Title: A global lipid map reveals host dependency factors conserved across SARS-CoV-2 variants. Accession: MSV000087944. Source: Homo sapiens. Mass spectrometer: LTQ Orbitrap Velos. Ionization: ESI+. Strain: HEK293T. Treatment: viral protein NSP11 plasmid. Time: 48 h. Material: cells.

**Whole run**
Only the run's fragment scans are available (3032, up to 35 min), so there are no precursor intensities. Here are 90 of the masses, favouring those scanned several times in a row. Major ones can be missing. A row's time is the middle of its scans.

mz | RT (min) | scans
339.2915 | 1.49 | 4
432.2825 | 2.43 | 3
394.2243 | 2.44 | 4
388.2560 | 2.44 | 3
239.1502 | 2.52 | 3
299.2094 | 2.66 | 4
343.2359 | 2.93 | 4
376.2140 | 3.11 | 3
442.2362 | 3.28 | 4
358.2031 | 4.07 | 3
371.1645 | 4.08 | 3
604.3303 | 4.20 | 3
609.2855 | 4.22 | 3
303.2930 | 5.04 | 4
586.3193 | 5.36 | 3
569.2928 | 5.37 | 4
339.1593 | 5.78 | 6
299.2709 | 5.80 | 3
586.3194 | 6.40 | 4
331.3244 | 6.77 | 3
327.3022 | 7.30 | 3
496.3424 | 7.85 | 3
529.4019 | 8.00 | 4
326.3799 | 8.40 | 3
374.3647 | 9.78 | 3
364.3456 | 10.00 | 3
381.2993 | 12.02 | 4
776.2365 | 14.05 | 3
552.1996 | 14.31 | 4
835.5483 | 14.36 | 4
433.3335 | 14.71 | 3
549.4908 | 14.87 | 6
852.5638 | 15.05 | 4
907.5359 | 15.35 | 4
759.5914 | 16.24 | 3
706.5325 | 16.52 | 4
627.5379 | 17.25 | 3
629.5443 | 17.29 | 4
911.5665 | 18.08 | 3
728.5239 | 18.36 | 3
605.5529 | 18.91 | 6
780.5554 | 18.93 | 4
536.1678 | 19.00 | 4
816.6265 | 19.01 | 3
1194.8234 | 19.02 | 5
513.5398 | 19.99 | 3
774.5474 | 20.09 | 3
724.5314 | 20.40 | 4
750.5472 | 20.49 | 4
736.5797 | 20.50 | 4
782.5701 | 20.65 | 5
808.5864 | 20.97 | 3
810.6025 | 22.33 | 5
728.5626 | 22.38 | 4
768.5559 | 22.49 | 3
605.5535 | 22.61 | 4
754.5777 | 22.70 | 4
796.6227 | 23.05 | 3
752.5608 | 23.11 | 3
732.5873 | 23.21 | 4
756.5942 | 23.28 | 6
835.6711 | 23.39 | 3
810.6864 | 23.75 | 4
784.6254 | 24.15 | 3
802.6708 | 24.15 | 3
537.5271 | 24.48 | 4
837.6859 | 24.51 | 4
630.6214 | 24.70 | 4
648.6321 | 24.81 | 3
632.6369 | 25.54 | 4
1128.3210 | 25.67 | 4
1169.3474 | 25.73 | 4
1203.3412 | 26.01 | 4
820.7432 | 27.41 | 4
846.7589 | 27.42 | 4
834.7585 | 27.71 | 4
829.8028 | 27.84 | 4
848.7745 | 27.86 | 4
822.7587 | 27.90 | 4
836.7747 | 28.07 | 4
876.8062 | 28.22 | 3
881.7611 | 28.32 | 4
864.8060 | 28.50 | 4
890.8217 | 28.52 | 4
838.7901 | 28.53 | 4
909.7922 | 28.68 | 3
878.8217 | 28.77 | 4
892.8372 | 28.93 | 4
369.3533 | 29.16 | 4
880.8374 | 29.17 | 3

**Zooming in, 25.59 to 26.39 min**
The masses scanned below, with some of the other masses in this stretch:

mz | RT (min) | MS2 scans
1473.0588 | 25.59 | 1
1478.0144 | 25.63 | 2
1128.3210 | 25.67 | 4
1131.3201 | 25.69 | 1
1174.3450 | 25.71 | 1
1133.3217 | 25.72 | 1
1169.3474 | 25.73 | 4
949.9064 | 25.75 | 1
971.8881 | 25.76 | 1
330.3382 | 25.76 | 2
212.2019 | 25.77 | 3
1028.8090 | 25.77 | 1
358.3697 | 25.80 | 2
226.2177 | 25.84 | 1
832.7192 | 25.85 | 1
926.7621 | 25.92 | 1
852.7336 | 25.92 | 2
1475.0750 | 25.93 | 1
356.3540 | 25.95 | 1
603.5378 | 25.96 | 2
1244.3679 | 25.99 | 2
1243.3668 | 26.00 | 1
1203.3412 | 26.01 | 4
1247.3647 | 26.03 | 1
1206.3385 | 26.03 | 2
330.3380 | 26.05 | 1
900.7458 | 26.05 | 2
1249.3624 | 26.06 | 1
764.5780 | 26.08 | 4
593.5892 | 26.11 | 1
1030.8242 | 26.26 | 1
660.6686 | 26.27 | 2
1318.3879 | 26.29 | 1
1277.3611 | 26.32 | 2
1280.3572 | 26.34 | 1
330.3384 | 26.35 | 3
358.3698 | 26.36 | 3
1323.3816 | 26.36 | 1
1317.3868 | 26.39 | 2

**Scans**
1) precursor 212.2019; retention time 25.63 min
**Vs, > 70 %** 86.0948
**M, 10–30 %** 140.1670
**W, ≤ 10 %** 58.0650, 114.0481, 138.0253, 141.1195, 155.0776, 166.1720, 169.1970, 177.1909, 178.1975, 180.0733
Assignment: Tentative composition C13H26NO+. Much of the strong signal is not assigned to this ion.

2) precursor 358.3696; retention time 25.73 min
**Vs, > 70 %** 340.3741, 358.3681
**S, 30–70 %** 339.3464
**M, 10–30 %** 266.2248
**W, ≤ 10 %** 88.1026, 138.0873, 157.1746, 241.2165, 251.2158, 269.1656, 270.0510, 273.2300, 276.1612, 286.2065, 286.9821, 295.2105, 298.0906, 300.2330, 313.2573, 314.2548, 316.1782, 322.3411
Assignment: Tentative composition C22H48NO2+. A better scan would help confirm this.

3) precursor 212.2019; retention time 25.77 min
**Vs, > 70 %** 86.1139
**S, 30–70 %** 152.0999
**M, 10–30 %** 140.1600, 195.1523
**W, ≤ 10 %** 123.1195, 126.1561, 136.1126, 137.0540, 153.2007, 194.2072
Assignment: Composition C13H26NO+; not identified further. A better scan would help confirm this. Much of the strong signal is not assigned to this ion.

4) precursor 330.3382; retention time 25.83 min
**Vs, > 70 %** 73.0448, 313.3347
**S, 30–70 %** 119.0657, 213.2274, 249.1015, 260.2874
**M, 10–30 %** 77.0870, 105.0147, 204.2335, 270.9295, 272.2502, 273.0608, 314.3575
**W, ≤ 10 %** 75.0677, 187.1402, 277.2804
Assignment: Composition C20H44NO2+; not identified further. Much of the strong signal is not assigned to this ion.

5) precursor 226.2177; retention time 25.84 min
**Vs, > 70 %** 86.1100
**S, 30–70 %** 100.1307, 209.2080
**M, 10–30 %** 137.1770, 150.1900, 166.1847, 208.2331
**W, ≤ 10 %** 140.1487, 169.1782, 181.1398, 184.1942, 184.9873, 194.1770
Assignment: Tentative composition C14H28NO+. Much of the strong signal is not assigned to this ion.

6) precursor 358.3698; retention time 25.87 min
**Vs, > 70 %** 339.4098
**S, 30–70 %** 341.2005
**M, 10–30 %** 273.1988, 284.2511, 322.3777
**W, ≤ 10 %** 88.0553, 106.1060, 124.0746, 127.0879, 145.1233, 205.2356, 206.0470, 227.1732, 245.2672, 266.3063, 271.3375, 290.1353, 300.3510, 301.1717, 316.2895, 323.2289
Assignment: Tentative composition C22H48NO2+. Much of the strong signal is not assigned to this ion.

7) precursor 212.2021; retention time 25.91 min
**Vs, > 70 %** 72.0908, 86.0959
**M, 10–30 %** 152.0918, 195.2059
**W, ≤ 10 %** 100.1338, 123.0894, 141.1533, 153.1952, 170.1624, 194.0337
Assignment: Tentative composition C13H26NO+. A better scan would help confirm this. Much of the strong signal is not assigned to this ion.

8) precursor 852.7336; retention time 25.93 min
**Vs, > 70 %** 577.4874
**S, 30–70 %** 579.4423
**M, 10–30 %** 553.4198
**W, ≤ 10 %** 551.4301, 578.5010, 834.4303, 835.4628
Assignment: Tentative composition C51H98NO8+.
Fragment ions: m/z 577.4874 C36H65O5+; m/z 578.5010 C32H68NO7+

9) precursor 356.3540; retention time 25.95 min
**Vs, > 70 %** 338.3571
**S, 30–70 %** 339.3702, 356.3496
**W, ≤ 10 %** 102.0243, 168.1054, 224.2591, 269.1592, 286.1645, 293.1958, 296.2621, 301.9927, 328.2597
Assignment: Composition C22H46NO2+; not identified further. A better scan would help confirm this. Much of the strong signal is not assigned to this ion.

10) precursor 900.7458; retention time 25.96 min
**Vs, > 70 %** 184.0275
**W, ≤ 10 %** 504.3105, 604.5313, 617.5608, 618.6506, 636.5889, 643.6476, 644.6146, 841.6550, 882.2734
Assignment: Tentative composition C52H103NO8P+. A better scan would help confirm this.

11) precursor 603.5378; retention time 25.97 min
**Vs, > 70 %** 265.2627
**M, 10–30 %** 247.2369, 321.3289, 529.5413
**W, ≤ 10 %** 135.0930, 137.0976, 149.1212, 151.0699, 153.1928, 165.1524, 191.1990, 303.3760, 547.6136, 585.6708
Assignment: Composition C39H71O4+; not identified further. A better scan would help confirm this. Much of the strong signal is not assigned to this ion.

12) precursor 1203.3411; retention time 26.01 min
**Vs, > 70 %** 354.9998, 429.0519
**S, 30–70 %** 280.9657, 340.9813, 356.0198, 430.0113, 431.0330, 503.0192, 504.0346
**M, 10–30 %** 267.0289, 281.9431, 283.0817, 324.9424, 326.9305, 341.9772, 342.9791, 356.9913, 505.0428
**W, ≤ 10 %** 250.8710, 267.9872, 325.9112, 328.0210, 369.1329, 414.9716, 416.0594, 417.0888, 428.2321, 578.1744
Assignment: Reads as siloxane background ion. A better scan would help confirm this. Confidence 0.93.

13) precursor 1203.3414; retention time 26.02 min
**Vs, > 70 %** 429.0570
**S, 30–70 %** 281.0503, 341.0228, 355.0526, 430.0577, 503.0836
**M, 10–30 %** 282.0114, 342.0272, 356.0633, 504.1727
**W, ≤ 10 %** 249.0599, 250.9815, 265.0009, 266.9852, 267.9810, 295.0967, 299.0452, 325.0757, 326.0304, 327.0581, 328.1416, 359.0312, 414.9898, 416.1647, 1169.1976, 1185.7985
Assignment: Reads as siloxane background ion. A better scan would help confirm this. Confidence 0.93.

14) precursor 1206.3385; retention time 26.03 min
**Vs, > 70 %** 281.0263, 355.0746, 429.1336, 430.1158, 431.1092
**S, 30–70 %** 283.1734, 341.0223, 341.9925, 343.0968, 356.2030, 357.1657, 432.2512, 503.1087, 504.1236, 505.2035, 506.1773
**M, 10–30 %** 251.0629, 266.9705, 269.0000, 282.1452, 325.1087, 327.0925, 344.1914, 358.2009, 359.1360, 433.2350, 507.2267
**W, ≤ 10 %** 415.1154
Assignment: Reads as siloxane background ion. A better scan would help confirm this. Confidence 0.93.

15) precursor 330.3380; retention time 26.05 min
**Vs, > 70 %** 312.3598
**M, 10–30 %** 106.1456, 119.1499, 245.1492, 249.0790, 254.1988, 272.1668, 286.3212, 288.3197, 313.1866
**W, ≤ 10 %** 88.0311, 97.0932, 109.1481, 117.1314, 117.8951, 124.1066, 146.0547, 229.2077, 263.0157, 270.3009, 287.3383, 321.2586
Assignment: Tentative composition C20H44NO2+. Much of the strong signal is not assigned to this ion.

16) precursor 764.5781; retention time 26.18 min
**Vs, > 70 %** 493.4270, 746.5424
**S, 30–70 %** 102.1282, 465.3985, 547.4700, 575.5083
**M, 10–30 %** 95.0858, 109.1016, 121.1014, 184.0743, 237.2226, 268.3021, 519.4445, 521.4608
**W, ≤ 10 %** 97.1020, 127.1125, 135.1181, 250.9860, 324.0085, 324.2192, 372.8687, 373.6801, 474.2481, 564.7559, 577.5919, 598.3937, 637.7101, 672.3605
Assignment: By mass alone: 135.1181 C10H15+, 127.1125 C8H15O+, 121.1014 C9H13+, 109.1016 C8H13+, 102.1282 C6H16N+, 97.1020 C7H13+, 95.0858 C7H11+.

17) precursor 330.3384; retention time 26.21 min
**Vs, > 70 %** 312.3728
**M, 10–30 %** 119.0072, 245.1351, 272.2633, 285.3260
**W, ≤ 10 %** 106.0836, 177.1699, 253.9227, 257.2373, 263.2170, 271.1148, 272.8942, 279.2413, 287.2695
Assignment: Tentative composition C20H44NO2+. A better scan would help confirm this. Much of the strong signal is not assigned to this ion.

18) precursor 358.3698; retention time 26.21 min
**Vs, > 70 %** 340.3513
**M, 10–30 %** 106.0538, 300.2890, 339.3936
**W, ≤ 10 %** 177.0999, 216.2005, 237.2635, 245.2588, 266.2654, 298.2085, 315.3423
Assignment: Tentative composition C22H48NO2+. A better scan would help confirm this.

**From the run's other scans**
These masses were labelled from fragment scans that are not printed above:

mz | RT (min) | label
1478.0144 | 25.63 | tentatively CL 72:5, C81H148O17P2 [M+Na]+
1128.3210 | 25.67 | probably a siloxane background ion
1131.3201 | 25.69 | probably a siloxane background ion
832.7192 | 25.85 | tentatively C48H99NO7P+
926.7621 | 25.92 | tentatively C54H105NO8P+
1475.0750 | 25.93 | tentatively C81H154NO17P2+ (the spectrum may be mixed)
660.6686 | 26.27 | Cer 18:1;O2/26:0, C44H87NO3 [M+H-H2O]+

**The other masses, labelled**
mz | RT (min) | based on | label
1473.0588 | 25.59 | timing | probably [M+NH4]+ of the molecule that gives 1478.0144 (tentatively CL 72:5)
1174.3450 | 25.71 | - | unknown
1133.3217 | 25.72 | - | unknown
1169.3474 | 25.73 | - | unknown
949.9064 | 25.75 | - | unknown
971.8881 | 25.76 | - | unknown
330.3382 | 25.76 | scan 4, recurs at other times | probably C20H44NO2+ (the spectrum may be mixed) (perhaps background, or a peak's tail)
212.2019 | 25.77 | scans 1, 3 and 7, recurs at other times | tentatively C13H26NO+ (the spectrum may be mixed) (perhaps background, or a peak's tail)
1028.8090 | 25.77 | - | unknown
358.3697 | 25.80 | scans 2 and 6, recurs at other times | tentatively C22H48NO2+ (perhaps background, or a peak's tail)
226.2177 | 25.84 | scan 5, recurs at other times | tentatively C14H28NO+ (the spectrum may be mixed) (perhaps background, or a peak's tail)
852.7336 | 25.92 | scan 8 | tentatively C51H98NO8+
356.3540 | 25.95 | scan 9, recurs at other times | probably C22H46NO2+ (the spectrum may be mixed) (perhaps background, or a peak's tail)
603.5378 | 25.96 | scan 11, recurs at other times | probably C39H71O4+ (the spectrum may be mixed) (perhaps background, or a peak's tail)
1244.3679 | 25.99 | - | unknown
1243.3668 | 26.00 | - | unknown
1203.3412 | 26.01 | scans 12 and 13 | probably a siloxane background ion
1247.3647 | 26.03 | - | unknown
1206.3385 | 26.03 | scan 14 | probably a siloxane background ion
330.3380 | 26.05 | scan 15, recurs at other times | tentatively C20H44NO2+ (the spectrum may be mixed) (perhaps background, or a peak's tail)
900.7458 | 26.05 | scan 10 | tentatively C52H103NO8P+
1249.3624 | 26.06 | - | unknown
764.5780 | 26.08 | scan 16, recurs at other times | unknown (perhaps background, or a peak's tail)
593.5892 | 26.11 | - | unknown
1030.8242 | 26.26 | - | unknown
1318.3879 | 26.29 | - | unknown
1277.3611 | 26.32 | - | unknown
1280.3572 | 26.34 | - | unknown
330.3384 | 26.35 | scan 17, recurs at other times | tentatively C20H44NO2+ (the spectrum may be mixed) (perhaps background, or a peak's tail)
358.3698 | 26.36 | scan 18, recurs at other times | tentatively C22H48NO2+ (perhaps background, or a peak's tail)
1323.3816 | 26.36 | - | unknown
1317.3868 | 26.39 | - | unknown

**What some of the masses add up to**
- At 25.63 min, 2 masses probably come from one molecule, tentatively CL 72:5 (C81H148O17P2): 1478.0144 [M+Na]+ and 1473.0588 [M+NH4]+.